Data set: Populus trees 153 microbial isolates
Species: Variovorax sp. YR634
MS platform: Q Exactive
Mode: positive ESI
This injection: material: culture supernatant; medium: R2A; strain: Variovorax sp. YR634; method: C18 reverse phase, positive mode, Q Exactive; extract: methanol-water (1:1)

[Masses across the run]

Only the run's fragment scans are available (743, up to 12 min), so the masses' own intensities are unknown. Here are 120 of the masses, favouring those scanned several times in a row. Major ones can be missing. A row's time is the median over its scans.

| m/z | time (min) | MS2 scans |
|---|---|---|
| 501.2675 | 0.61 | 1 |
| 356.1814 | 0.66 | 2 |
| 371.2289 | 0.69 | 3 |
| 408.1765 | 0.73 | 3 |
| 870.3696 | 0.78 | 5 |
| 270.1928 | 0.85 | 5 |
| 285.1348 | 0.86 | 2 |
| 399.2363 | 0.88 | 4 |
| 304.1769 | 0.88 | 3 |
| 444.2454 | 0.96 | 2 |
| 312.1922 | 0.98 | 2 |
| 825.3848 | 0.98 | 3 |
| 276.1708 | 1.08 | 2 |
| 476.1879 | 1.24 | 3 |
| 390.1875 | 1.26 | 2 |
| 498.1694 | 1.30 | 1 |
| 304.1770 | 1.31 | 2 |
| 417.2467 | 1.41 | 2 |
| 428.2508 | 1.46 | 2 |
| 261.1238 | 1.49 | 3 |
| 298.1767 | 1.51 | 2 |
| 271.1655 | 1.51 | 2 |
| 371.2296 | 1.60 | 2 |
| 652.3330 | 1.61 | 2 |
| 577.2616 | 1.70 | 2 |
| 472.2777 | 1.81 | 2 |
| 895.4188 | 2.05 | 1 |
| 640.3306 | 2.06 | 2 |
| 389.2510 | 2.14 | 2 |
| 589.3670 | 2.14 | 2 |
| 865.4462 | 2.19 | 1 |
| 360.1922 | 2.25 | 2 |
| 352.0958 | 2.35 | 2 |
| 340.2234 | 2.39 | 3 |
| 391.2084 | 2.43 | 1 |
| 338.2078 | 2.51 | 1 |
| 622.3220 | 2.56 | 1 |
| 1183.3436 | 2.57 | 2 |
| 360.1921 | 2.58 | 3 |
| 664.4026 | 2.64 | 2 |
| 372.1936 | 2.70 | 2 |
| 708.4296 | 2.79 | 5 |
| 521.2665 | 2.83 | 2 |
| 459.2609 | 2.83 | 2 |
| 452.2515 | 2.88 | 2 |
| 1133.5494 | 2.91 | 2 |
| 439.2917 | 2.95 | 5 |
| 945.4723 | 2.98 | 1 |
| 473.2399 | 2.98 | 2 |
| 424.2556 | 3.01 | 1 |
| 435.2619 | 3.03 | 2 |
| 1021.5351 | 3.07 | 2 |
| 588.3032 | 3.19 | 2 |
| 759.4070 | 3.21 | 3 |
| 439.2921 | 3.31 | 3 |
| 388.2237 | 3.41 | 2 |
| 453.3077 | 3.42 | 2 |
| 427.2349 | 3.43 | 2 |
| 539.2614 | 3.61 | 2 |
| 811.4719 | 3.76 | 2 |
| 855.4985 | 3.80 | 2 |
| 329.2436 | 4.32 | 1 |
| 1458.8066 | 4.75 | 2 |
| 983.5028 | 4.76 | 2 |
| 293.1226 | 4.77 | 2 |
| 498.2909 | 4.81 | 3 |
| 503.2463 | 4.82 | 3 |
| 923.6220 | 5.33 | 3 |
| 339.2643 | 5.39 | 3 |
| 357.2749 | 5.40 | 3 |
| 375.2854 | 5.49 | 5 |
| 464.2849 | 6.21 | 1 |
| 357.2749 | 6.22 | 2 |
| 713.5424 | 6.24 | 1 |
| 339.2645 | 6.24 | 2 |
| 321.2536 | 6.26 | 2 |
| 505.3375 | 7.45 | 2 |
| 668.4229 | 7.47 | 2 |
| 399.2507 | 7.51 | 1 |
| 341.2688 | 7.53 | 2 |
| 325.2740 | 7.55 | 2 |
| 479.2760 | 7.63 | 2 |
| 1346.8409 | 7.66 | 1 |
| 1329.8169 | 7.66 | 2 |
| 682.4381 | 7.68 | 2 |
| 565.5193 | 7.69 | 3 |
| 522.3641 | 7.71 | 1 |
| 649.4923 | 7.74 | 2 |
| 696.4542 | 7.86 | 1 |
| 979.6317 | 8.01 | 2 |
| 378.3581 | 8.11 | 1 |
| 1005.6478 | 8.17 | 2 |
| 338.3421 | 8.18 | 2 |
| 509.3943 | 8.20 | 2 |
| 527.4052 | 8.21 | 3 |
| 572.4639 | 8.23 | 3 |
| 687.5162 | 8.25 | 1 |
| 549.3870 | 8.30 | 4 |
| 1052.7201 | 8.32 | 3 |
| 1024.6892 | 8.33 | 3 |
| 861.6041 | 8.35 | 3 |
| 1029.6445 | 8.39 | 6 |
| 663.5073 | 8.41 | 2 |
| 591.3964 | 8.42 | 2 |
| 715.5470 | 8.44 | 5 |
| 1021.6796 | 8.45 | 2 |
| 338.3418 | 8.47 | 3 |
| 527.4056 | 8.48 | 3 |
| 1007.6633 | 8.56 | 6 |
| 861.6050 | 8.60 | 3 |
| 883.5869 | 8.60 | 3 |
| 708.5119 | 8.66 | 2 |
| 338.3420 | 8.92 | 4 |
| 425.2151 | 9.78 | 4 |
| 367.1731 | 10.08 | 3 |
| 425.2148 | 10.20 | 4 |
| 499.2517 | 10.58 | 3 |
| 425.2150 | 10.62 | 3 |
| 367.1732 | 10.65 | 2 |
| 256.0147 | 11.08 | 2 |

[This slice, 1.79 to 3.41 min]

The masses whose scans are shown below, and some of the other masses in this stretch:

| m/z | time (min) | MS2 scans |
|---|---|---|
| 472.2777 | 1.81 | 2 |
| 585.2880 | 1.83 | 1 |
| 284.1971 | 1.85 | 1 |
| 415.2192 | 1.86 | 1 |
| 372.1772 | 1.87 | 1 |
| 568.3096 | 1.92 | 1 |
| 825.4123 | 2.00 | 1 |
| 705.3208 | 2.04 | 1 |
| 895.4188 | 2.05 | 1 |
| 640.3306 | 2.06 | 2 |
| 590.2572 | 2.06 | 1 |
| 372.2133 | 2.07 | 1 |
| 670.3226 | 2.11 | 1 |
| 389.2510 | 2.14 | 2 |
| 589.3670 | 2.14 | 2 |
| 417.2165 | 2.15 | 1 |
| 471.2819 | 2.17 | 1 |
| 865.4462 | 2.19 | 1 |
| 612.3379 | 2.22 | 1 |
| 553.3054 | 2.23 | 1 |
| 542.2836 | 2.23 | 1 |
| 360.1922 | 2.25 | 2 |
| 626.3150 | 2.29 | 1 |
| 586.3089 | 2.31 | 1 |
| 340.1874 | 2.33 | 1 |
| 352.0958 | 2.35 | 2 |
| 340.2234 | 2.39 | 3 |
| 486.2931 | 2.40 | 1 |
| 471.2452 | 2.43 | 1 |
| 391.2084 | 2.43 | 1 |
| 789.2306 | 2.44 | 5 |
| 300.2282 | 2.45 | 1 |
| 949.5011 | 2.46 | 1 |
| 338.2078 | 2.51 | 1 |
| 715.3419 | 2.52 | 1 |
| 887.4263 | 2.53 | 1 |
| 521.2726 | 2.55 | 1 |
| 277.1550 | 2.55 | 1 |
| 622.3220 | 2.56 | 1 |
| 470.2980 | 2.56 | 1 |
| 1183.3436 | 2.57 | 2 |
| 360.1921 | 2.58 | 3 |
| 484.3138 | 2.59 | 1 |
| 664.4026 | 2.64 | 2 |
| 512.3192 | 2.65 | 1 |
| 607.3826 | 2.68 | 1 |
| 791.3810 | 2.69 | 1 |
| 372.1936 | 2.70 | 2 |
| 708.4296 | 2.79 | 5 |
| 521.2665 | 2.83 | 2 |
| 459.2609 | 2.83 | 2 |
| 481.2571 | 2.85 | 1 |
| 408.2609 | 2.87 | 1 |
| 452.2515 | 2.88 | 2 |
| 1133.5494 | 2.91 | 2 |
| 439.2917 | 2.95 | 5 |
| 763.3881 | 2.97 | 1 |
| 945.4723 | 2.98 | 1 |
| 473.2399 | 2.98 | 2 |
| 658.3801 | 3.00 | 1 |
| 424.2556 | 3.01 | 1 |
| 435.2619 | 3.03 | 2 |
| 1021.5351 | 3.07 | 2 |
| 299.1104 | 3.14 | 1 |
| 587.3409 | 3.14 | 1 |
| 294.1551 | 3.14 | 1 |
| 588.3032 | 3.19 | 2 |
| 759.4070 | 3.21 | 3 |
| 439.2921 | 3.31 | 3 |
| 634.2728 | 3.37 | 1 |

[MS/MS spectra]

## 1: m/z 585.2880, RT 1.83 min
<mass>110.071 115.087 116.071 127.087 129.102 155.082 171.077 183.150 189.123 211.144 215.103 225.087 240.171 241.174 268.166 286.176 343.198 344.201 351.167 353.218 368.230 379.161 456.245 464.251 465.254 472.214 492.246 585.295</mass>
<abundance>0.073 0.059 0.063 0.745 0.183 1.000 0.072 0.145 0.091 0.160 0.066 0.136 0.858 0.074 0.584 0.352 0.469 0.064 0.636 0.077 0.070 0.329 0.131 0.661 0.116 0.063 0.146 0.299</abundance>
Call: Likely formula C25H40N6O10 ([M+H]+, ion C25H41N6O10+). Estimated probability 0.97.
Assigned peaks: 585.295 C25H41N6O10+ precursor; 492.246 C23H34N5O7+ loss of C2H7NO3; 456.245 C20H34N5O7+ loss of C5H7NO3; 368.230 C17H30N5O4+; 286.176 C13H24N3O4+; 268.166 C13H22N3O3+; 240.171 C12H22N3O2+; 225.087 C10H13N2O4+; 215.103 C9H15N2O4+; 211.144 C11H19N2O2+; 189.123 C8H17N2O3+; 183.150 C10H19N2O+; 171.077 C7H11N2O3+; 155.082 C7H11N2O2+; 129.102 C6H13N2O+; 127.087 C6H11N2O+; 116.071 C5H10NO2+; 115.087 C5H11N2O+; 110.071 C5H8N3+

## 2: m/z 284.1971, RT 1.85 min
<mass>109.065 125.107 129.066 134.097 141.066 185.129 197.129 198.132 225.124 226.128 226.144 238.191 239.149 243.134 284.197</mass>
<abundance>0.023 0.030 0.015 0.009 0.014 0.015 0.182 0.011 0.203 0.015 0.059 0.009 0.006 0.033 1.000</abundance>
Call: Likely formula C14H25N3O3 ([M+H]+, ion C14H26N3O3+). Estimated probability 0.81.
Assigned peaks: 284.197 C14H26N3O3+ precursor; 238.191 C13H24N3O+ loss of CH2O2; 226.144 C12H20NO3+ loss of C2H6N2; 225.124 C11H17N2O3+ loss of C3H9N; 197.129 C10H17N2O2+ loss of C4H9NO; 185.129 C9H17N2O2+ loss of C5H9NO; 141.066 C6H9N2O2+ loss of C8H17NO; 134.097 C9H12N+ loss of C5H14N2O3; 129.066 C5H9N2O2+ loss of C9H17NO; 125.107 C7H13N2+ loss of C7H13NO3; 109.065 C7H9O+ loss of C7H17N3O2

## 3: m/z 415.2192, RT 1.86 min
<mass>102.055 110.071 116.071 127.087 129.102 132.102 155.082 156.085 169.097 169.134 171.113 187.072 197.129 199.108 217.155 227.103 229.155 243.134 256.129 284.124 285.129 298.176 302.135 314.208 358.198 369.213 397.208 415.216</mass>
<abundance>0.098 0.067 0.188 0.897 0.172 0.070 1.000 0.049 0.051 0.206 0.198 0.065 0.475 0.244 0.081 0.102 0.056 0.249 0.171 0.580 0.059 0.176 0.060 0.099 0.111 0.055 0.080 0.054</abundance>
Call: Likely formula C18H30N4O7 ([M+H]+, ion C18H31N4O7+). Estimated probability 0.97.
Assigned peaks: 415.216 C18H31N4O7+ precursor; 397.208 C18H29N4O6+ loss of H2O; 369.213 C17H29N4O5+ loss of CH2O2; 358.198 C16H28N3O6+ loss of C2H3NO; 314.208 C15H28N3O4+ loss of C3H3NO3; 302.135 C12H20N3O6+ loss of C6H11NO; 298.176 C14H24N3O4+ loss of C4H7NO3; 284.124 C12H18N3O5+ loss of C6H13NO2; 256.129 C11H18N3O4+ loss of C7H13NO3; 243.134 C11H19N2O4+ loss of C7H12N2O3; 229.155 C11H21N2O3+ loss of C7H10N2O4; 227.103 C10H15N2O4+ loss of C8H16N2O3; 217.155 C10H21N2O3+ loss of C8H10N2O4; 199.108 C9H15N2O3+; 197.129 C10H17N2O2+; 187.072 C7H11N2O4+; 171.113 C8H15N2O2+; 169.134 C9H17N2O+; 169.097 C8H13N2O2+; 155.082 C7H11N2O2+; 132.102 C6H14NO2+; 129.102 C6H13N2O+; 127.087 C6H11N2O+; 116.071 C5H10NO2+; 110.071 C5H8N3+; 102.055 C4H8NO2+

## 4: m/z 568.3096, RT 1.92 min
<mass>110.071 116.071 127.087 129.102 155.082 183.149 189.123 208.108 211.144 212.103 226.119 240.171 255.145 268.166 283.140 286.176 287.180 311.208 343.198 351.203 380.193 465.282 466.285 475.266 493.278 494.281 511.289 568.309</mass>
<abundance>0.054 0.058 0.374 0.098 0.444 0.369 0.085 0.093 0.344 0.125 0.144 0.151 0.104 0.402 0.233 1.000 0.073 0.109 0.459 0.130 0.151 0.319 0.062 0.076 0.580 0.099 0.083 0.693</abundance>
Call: Likely formula C25H41N7O8 ([M+H]+, ion C25H42N7O8+). Estimated probability 0.97.
Assigned peaks: 568.309 C25H42N7O8+ precursor; 493.278 C23H37N6O6+ loss of C2H5NO2; 475.266 C23H35N6O5+ loss of C2H7NO3; 465.282 C22H37N6O5+ loss of C3H5NO3; 380.193 C17H26N5O5+ loss of C8H16N2O3; 343.198 C15H27N4O5+; 311.208 C15H27N4O3+; 286.176 C13H24N3O4+; 283.140 C12H19N4O4+; 268.166 C13H22N3O3+; 255.145 C11H19N4O3+; 240.171 C12H22N3O2+; 226.119 C10H16N3O3+; 212.103 C9H14N3O3+; 211.144 C11H19N2O2+; 208.108 C10H14N3O2+; 189.123 C8H17N2O3+; 183.149 C10H19N2O+; 155.082 C7H11N2O2+; 129.102 C6H13N2O+; 127.087 C6H11N2O+; 116.071 C5H10NO2+; 110.071 C5H8N3+

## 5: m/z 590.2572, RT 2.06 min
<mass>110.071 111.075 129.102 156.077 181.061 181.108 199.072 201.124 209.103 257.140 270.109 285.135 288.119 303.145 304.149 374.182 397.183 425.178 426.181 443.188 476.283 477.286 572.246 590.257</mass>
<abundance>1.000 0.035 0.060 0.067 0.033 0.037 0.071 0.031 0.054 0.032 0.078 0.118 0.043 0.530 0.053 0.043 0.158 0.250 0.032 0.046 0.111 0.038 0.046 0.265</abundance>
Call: Likely formula C26H35N7O9 ([M+H]+, ion C26H36N7O9+). Estimated probability 0.99. Class: Polypeptides.
Ranked candidates for C26H35N7O9 [M+H]+: CC(NC(=O)C(CO)NC(=O)C(N)CCC(=O)O)C(=O)NC(Cc1cnc[nH]1)C(=O)NC(Cc1ccccc1)C(=O)O (in silico) 21%; other 79%
Assigned peaks: 590.257 C26H36N7O9+ precursor; 572.246 C26H34N7O8+ loss of H2O; 443.188 C17H27N6O8+ loss of C9H9NO; 425.178 C17H25N6O7+ loss of C9H11NO2; 397.183 C16H25N6O6+ loss of C10H11NO3; 303.145 C15H19N4O3+; 288.119 C11H18N3O6+; 285.135 C15H17N4O2+; 270.109 C11H16N3O5+; 209.103 C9H13N4O2+; 199.072 C8H11N2O4+; 156.077 C6H10N3O2+; 129.102 C6H13N2O+; 110.071 C5H8N3+

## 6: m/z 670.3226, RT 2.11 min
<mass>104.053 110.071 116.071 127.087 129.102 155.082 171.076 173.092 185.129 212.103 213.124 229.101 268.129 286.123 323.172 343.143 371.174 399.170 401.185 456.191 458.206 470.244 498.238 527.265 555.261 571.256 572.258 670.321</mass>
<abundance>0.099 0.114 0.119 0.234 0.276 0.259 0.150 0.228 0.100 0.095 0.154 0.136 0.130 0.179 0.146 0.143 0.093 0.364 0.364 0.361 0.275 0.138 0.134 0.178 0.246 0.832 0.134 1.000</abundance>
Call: Small ions: 173.092 C7H13N2O3+, 171.076 C7H11N2O3+, 155.082 C7H11N2O2+, 129.102 C6H13N2O+, 127.087 C6H11N2O+, 116.071 C5H10NO2+, 110.071 C5H8N3+. No confident formula. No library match.

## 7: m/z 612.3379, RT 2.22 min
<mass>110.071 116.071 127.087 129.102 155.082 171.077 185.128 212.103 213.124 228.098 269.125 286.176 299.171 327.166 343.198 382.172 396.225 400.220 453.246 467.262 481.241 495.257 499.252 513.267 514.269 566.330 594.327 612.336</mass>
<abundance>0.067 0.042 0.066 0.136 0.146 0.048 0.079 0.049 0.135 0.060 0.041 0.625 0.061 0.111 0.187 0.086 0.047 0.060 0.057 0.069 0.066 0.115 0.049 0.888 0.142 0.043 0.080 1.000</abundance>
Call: Small ions: 171.077 C7H11N2O3+, 155.082 C7H11N2O2+, 129.102 C6H13N2O+, 127.087 C6H11N2O+, 110.071 C5H8N3+. No confident formula. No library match.

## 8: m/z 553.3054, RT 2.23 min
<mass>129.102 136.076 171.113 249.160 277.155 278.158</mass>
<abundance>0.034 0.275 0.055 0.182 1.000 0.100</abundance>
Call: Ion formula C30H41N4O6+; adduct and structure open. Estimated probability 0.99.
Assigned peaks: 277.155 C15H21N2O3+; 249.160 C14H21N2O2+; 171.113 C8H15N2O2+; 136.076 C8H10NO+

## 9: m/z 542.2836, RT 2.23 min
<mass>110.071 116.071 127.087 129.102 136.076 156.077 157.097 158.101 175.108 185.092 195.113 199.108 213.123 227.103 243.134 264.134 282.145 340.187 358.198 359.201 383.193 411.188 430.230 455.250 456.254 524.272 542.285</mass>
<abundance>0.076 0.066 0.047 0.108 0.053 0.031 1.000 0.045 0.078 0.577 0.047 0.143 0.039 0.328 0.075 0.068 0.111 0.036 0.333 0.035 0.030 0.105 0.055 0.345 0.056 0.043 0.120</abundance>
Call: Likely formula C24H39N5O9 ([M+H]+, ion C24H40N5O9+). Estimated probability 0.97.
Ranked candidates for C24H39N5O9 [M+H]+: CC(C)CC(NC(=O)C(CCC(=O)O)NC(=O)C1CCCN1C(=O)C1CCCN1C(=O)C(N)CO)C(=O)O (in silico) 12%; CCC(C)C(NC(=O)C(CCC(=O)O)NC(=O)C1CCCN1C(=O)C1CCCN1C(=O)C(N)CO)C(=O)O (in silico) 8%; other 80%
Assigned peaks: 542.285 C24H40N5O9+ precursor; 524.272 C24H38N5O8+ loss of H2O; 455.250 C21H35N4O7+ loss of C3H5NO2; 430.230 C18H32N5O7+ loss of C6H8O2; 411.188 C18H27N4O7+ loss of C6H13NO2; 358.198 C16H28N3O6+ loss of C8H12N2O3; 282.145 C13H20N3O4+; 264.134 C13H18N3O3+; 243.134 C11H19N2O4+; 227.103 C10H15N2O4+; 199.108 C9H15N2O3+; 195.113 C10H15N2O2+; 185.092 C8H13N2O3+; 175.108 C7H15N2O3+; 157.097 C7H13N2O2+; 136.076 C8H10NO+; 129.102 C6H13N2O+; 127.087 C6H11N2O+; 116.071 C5H10NO2+; 110.071 C5H8N3+

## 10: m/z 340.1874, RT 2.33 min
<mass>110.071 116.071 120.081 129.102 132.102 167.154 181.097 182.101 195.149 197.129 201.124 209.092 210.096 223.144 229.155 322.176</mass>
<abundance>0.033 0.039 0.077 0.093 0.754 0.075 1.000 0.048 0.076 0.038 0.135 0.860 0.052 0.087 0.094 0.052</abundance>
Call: Ion formula C16H26N3O5+; adduct and structure open. Possibly formed in the source. Estimated probability 0.93.
Assigned peaks: 322.176 C16H24N3O4+ loss of H2O; 229.155 C11H21N2O3+ loss of C5H5NO2; 223.144 C12H19N2O2+ loss of C4H7NO3; 209.092 C10H13N2O3+ loss of C6H13NO2; 201.124 C9H17N2O3+ loss of C7H9NO2; 195.149 C11H19N2O+ loss of C5H7NO4; 181.097 C9H13N2O2+ loss of C7H13NO3; 167.154 C10H19N2+ loss of C6H7NO5; 132.102 C6H14NO2+; 129.102 C6H13N2O+; 120.081 C8H10N+

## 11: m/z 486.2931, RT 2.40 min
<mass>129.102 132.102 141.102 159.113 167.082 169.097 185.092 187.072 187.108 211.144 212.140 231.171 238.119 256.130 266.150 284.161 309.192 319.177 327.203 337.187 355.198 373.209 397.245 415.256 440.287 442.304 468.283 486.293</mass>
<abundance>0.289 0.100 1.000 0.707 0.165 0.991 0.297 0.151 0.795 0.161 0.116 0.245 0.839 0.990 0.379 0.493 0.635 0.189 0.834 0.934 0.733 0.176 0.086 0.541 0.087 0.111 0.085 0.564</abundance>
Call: Likely formula C22H39N5O7 ([M+H]+, ion C22H40N5O7+). Estimated probability 0.99.
Assigned peaks: 486.293 C22H40N5O7+ precursor; 468.283 C22H38N5O6+ loss of H2O; 442.304 C21H40N5O5+ loss of CO2; 440.287 C21H38N5O5+ loss of CH2O2; 415.256 C19H35N4O6+ loss of C3H5NO; 397.245 C19H33N4O5+ loss of C3H7NO2; 373.209 C16H29N4O6+ loss of C6H11NO; 355.198 C16H27N4O5+ loss of C6H13NO2; 337.187 C16H25N4O4+ loss of C6H15NO3; 327.203 C15H27N4O4+ loss of C7H13NO3; 319.177 C18H25NO4+•; 309.192 C15H25N4O3+ loss of C7H15NO4; 284.161 C13H22N3O4+; 266.150 C13H20N3O3+; 256.130 C11H18N3O4+; 238.119 C11H16N3O3+; 231.171 C11H23N2O3+; 212.140 C10H18N3O2+; 211.144 C11H19N2O2+; 187.108 C8H15N2O3+; 187.072 C7H11N2O4+; 185.092 C8H13N2O3+; 169.097 C8H13N2O2+; 167.082 C8H11N2O2+; 159.113 C7H15N2O2+; 141.102 C7H13N2O+; 132.102 C6H14NO2+; 129.102 C6H13N2O+

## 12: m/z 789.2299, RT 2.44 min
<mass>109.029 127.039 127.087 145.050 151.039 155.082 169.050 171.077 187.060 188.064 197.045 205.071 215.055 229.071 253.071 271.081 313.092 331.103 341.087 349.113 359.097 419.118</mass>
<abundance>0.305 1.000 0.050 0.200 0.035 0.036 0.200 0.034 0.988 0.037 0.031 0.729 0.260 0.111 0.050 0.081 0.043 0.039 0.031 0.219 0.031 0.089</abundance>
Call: Small ions: 169.050 C8H9O4+, 145.050 C6H9O4+, 127.039 C6H7O3+, 109.029 C6H5O2+. No confident formula. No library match.

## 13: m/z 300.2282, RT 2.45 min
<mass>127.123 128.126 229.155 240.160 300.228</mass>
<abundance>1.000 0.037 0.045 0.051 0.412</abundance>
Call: Formula only (level 4): C15H29N3O3, [M+H]+.
Assigned peaks: 300.228 C15H30N3O3+ precursor; 240.160 C13H22NO3+ loss of C2H8N2; 229.155 C11H21N2O3+ loss of C4H9N; 127.123 C7H15N2+ loss of C8H15NO3

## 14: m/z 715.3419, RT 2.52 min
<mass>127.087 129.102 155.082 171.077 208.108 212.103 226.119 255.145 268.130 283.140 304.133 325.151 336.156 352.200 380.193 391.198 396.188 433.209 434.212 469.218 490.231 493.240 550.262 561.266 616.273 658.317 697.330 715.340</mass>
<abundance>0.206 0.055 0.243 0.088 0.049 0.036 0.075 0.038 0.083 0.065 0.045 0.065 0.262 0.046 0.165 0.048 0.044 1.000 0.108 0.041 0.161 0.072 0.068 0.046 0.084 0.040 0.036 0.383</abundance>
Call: Likely formula C33H46N8O10 ([M+H]+, ion C33H47N8O10+). Estimated probability 0.97. Class: Polypeptides.
Assigned peaks: 715.340 C33H47N8O10+ precursor; 616.273 C28H38N7O9+ loss of C5H9NO; 561.266 C26H37N6O8+ loss of C7H10N2O2; 550.262 C24H36N7O8+ loss of C9H11NO2; 493.240 C22H33N6O7+; 490.231 C23H32N5O7+; 380.193 C17H26N5O5+; 304.133 C20H18NO2+; 283.140 C12H19N4O4+; 268.130 C12H18N3O4+; 226.119 C10H16N3O3+; 208.108 C10H14N3O2+; 171.077 C7H11N2O3+; 155.082 C7H11N2O2+; 129.102 C6H13N2O+; 127.087 C6H11N2O+

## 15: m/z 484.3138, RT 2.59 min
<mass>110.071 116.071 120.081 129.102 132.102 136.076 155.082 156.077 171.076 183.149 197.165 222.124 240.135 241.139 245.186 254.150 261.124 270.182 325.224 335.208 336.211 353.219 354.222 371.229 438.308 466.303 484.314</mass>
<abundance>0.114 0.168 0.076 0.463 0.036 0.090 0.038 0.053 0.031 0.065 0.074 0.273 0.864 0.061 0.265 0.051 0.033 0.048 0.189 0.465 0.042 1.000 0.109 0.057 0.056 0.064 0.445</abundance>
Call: Likely formula C23H41N5O6 ([M+H]+, ion C23H42N5O6+). Estimated probability 0.90.
Assigned peaks: 484.314 C23H42N5O6+ precursor; 466.303 C23H40N5O5+ loss of H2O; 438.308 C22H40N5O4+ loss of CH2O2; 371.229 C17H31N4O5+ loss of C6H11NO; 353.219 C17H29N4O4+ loss of C6H13NO2; 335.208 C17H27N4O3+ loss of C6H15NO3; 325.224 C16H29N4O3+ loss of C7H13NO3; 270.182 C13H24N3O3+; 254.150 C12H20N3O3+; 245.186 C12H25N2O3+; 240.135 C11H18N3O3+; 222.124 C11H16N3O2+; 197.165 C11H21N2O+; 183.149 C10H19N2O+; 156.077 C6H10N3O2+; 136.076 C8H10NO+; 129.102 C6H13N2O+; 120.081 C8H10N+; 116.071 C5H10NO2+; 110.071 C5H8N3+

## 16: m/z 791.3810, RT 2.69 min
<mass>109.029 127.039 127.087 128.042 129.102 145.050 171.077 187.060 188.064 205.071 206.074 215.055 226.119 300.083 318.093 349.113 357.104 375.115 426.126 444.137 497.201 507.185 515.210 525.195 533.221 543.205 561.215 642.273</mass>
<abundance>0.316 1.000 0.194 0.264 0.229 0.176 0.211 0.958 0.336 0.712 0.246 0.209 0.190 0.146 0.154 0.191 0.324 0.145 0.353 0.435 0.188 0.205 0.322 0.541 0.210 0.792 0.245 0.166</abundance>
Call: Small ions: 171.077 C7H11N2O3+, 145.050 C6H9O4+, 129.102 C6H13N2O+, 127.087 C6H11N2O+, 127.039 C6H7O3+, 109.029 C6H5O2+. No confident formula. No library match.

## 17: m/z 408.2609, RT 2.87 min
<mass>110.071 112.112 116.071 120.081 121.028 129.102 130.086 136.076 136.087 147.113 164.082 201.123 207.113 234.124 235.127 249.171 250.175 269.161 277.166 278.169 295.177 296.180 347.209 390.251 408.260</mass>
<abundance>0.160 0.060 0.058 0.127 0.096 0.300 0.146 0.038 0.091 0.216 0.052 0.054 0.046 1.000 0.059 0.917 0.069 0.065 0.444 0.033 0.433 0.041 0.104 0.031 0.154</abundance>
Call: Likely formula C20H33N5O4 ([M+H]+, ion C20H34N5O4+). Estimated probability 0.85.
Assigned peaks: 408.260 C20H34N5O4+ precursor; 347.209 C18H27N4O3+ loss of C2H7NO; 295.177 C14H23N4O3+ loss of C6H11NO; 277.166 C14H21N4O2+ loss of C6H13NO2; 269.161 C12H21N4O3+ loss of C8H13NO; 249.171 C13H21N4O+ loss of C7H13NO3; 234.124 C12H16N3O2+ loss of C8H18N2O2; 207.113 C11H15N2O2+; 201.123 C9H17N2O3+; 164.082 C8H10N3O+; 147.113 C6H15N2O2+; 136.087 C7H10N3+; 130.086 C6H12NO2+; 129.102 C6H13N2O+; 121.028 C7H5O2+; 120.081 C8H10N+; 116.071 C5H10NO2+; 112.112 C7H14N+; 110.071 C5H8N3+

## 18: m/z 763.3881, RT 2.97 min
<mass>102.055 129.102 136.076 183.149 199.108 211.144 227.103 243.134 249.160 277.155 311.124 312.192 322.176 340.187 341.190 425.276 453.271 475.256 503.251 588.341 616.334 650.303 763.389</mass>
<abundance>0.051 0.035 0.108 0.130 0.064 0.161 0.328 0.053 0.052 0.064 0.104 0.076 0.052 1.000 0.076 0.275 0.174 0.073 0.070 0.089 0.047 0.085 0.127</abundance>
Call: Likely formula C36H54N6O12 ([M+H]+, ion C36H55N6O12+). Estimated probability 0.97.
Assigned peaks: 763.389 C36H55N6O12+ precursor; 650.303 C30H44N5O11+ loss of C6H11NO; 588.341 C30H46N5O7+ loss of C6H9NO5; 340.187 C16H26N3O5+; 322.176 C16H24N3O4+; 312.192 C15H26N3O4+; 277.155 C15H21N2O3+; 249.160 C14H21N2O2+; 243.134 C11H19N2O4+; 227.103 C10H15N2O4+; 211.144 C11H19N2O2+; 199.108 C9H15N2O3+; 183.149 C10H19N2O+; 136.076 C8H10NO+; 102.055 C4H8NO2+

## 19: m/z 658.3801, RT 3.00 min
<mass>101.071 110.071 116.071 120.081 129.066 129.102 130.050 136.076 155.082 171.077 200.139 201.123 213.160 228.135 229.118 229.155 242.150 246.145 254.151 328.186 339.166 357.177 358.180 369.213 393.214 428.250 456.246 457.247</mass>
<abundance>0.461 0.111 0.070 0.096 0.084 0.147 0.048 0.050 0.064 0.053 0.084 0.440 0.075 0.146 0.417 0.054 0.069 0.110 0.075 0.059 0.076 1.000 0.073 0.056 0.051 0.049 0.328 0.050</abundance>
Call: Likely formula C29H51N7O10 ([M+H]+, ion C29H52N7O10+). Estimated probability 0.98.
Assigned peaks: 456.246 C20H34N5O7+; 328.186 C15H26N3O5+; 254.151 C12H20N3O3+; 246.145 C10H20N3O4+; 242.150 C11H20N3O3+; 229.155 C11H21N2O3+; 229.118 C10H17N2O4+; 228.135 C10H18N3O3+; 213.160 C11H21N2O2+; 201.123 C9H17N2O3+; 200.139 C9H18N3O2+; 171.077 C7H11N2O3+; 155.082 C7H11N2O2+; 136.076 C8H10NO+; 130.050 C5H8NO3+; 129.102 C6H13N2O+; 129.066 C5H9N2O2+; 120.081 C8H10N+; 116.071 C5H10NO2+; 110.071 C5H8N3+; 101.071 C4H9N2O+

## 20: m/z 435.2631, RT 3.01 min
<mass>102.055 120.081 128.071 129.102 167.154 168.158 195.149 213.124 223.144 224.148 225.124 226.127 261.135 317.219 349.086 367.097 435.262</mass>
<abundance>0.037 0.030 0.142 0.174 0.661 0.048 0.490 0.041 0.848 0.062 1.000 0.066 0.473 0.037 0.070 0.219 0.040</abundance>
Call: Small ions: 167.154 C10H19N2+, 129.102 C6H13N2O+, 128.071 C6H10NO2+. No confident formula. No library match.

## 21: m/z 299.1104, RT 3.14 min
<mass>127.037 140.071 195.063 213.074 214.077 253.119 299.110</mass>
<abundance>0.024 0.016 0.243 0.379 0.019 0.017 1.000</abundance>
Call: [M+Na]+ of C12H20O7, probably 3R-[3R-(3R-Hydroxybutyryloxy)-butyryloxy)buteric acid, CC(O)CC(=O)OC(C)CC(=O)OC(C)CC(=O)O. Estimated probability 0.71.
Ranked candidates for C12H20O7 [M+Na]+: 3R-[3R-(3R-Hydroxybutyryloxy)-butyryloxy)buteric acid, CC(O)CC(=O)OC(C)CC(=O)OC(C)CC(=O)O 71%; other 29%
Assigned peaks: 299.110 C12H20NaO7+ precursor; 213.074 C8H14NaO5+ loss of C4H6O2; 195.063 C8H12NaO4+ loss of C4H8O3; 127.037 C4H8NaO3+ loss of C8H12O4

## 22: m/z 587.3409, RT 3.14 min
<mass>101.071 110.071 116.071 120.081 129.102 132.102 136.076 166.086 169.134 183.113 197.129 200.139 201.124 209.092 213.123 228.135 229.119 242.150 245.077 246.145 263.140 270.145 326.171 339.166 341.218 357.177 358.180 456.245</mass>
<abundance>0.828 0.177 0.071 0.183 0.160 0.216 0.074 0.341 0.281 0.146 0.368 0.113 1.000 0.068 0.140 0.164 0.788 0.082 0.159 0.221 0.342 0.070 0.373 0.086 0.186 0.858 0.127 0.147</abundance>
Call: Likely formula C26H46N6O9 ([M+H]+, ion C26H47N6O9+). Estimated probability 0.96. Class: Carboxylic acids and derivatives.
Assigned peaks: 456.245 C20H34N5O7+ loss of C6H13NO2; 357.177 C15H25N4O6+; 326.171 C15H24N3O5+; 270.145 C12H20N3O4+; 263.140 C14H19N2O3+; 246.145 C10H20N3O4+; 245.077 C9H13N2O6+; 242.150 C11H20N3O3+; 229.119 C10H17N2O4+; 228.135 C10H18N3O3+; 213.123 C10H17N2O3+; 209.092 C10H13N2O3+; 201.124 C9H17N2O3+; 200.139 C9H18N3O2+; 197.129 C10H17N2O2+; 183.113 C9H15N2O2+; 169.134 C9H17N2O+; 166.086 C9H12NO2+; 136.076 C8H10NO+; 132.102 C6H14NO2+; 129.102 C6H13N2O+; 120.081 C8H10N+; 116.071 C5H10NO2+; 110.071 C5H8N3+; 101.071 C4H9N2O+

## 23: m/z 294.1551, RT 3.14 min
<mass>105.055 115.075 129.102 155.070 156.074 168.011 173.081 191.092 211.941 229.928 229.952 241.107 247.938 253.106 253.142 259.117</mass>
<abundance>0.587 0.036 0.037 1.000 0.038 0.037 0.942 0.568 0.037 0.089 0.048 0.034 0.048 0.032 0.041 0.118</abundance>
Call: Appears at about the same time as scan 21, and together they fit one molecule, C12H20O7, as [M+Na]+ there and [M+NH4]+ here. Tentatively 3R-[3R-(3R-Hydroxybutyryloxy)-butyryloxy)buteric acid, CC(O)CC(=O)OC(C)CC(=O)OC(C)CC(=O)O or a related isomer (C12H20O7, [M+NH4]+). Estimated probability 0.52.
Ranked candidates for C12H20O7 [M+NH4]+: 3R-[3R-(3R-Hydroxybutyryloxy)-butyryloxy)buteric acid, CC(O)CC(=O)OC(C)CC(=O)OC(C)CC(=O)O 43%; 2-[3-(4-hydroxybutanoyloxy)butanoyloxy]butanoic acid, CCC(OC(=O)CC(C)OC(=O)CCCO)C(=O)O 5%; other 52%
Assigned peaks: 259.117 C12H19O6+ loss of H2O + NH3; 191.092 C8H15O5+ loss of C4H9NO2; 173.081 C8H13O4+ loss of C4H11NO3; 155.070 C8H11O3+; 105.055 C4H9O3+ loss of C8H15NO4

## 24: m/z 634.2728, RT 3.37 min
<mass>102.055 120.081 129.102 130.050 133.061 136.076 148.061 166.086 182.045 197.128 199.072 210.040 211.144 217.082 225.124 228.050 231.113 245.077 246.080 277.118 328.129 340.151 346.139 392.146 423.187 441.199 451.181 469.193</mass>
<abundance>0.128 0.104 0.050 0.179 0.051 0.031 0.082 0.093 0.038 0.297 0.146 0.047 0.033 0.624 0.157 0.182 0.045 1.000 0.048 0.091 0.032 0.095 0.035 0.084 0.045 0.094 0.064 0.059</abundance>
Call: Likely formula C29H39N5O11 ([M+H]+, ion C29H40N5O11+). Estimated probability 0.99.
Assigned peaks: 469.193 C20H29N4O9+ loss of C9H11NO2; 451.181 C20H27N4O8+ loss of C9H13NO3; 441.199 C19H29N4O8+ loss of C10H11NO3; 392.146 C18H22N3O7+; 340.151 C15H22N3O6+; 277.118 C14H17N2O4+; 245.077 C9H13N2O6+; 231.113 C13H15N2O2+; 228.050 C9H10NO6+; 225.124 C11H17N2O3+; 217.082 C8H13N2O5+; 210.040 C9H8NO5+; 199.072 C8H11N2O4+; 197.128 C10H17N2O2+; 166.086 C9H12NO2+; 148.061 C5H10NO4+; 133.061 C4H9N2O3+; 130.050 C5H8NO3+; 129.102 C6H13N2O+; 120.081 C8H10N+; 102.055 C4H8NO2+

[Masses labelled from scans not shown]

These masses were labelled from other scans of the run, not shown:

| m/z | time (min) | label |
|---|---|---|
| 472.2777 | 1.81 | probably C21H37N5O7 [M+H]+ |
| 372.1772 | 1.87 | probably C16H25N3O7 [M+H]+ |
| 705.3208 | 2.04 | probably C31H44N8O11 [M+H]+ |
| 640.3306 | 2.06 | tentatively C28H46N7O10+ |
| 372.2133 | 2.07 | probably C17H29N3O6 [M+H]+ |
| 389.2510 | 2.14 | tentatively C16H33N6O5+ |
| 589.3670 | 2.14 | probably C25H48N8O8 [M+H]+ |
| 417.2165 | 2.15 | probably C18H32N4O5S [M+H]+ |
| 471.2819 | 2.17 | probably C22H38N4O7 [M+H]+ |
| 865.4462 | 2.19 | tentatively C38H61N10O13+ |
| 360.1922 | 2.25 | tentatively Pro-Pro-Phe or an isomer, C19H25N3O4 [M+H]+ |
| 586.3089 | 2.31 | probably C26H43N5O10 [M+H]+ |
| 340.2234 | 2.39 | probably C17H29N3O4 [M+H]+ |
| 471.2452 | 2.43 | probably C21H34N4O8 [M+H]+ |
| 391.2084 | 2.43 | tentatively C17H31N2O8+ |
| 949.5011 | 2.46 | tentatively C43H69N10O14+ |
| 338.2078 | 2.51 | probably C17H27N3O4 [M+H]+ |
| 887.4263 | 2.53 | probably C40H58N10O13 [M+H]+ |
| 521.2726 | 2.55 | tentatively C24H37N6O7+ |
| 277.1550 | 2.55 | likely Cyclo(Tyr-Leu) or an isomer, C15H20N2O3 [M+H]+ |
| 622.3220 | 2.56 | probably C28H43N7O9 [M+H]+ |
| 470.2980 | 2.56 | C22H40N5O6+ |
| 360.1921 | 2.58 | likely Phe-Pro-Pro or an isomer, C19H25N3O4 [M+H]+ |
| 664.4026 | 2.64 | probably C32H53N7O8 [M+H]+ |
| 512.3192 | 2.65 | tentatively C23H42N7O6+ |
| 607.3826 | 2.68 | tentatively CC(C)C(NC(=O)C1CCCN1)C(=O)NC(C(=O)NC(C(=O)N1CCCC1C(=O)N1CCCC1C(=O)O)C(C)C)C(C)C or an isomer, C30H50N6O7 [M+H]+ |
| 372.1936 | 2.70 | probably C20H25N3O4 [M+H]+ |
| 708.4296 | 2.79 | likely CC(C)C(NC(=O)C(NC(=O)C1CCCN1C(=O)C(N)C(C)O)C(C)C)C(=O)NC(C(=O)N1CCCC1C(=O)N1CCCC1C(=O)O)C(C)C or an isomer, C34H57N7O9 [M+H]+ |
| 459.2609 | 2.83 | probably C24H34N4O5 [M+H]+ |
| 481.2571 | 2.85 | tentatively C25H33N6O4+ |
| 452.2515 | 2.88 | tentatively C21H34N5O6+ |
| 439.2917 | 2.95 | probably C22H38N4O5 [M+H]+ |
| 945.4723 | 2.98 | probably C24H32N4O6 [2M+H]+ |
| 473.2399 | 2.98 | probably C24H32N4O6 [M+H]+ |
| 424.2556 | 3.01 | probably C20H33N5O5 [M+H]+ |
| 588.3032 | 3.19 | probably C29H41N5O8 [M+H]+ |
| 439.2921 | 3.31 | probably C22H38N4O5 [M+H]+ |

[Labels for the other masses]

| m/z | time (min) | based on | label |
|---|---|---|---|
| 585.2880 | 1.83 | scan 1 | probably C25H40N6O10 [M+H]+ |
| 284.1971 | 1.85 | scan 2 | probably C14H25N3O3 [M+H]+ |
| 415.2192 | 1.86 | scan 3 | probably C18H30N4O7 [M+H]+ |
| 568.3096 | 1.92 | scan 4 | probably C25H41N7O8 [M+H]+ |
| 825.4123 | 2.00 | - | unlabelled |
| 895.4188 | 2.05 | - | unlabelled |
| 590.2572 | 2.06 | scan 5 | probably C26H35N7O9 [M+H]+ |
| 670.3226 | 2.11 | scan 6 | unlabelled |
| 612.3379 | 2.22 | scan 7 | unlabelled |
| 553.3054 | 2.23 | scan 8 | C30H41N4O6+ |
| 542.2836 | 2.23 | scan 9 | probably C24H39N5O9 [M+H]+ |
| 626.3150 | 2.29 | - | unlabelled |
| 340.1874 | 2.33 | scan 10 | C16H26N3O5+ |
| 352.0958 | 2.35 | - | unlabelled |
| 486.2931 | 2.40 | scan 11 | probably C22H39N5O7 [M+H]+ |
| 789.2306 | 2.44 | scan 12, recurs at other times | unlabelled (perhaps background, or a peak's tail) |
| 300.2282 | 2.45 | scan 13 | probably C15H29N3O3 [M+H]+ |
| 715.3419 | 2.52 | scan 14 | probably C33H46N8O10 [M+H]+ |
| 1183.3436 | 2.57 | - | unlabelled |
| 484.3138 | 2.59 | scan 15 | probably C23H41N5O6 [M+H]+ |
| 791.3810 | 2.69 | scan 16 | unlabelled |
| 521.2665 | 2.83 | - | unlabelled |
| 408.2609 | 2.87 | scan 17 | probably C20H33N5O4 [M+H]+ |
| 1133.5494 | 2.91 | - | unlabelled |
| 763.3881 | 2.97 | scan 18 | probably C36H54N6O12 [M+H]+ |
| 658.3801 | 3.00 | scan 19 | probably C29H51N7O10 [M+H]+ |
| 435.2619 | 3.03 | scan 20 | unlabelled |
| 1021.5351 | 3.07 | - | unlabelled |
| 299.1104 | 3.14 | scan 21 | likely 3R-[3R-(3R-Hydroxybutyryloxy)-butyryloxy)buteric acid, C12H20O7 [M+Na]+ |
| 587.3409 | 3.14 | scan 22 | probably C26H46N6O9 [M+H]+ |
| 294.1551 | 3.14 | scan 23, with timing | probably [M+NH4]+ of the molecule that gives 299.1104 (C12H20O7) |
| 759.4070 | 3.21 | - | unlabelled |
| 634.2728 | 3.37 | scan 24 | probably C29H39N5O11 [M+H]+ |

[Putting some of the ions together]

- At 3.14 min, 2 masses probably come from one molecule, likely 3R-[3R-(3R-Hydroxybutyryloxy)-butyryloxy)buteric acid (C12H20O7): 299.1104 [M+Na]+ and 294.1551 [M+NH4]+.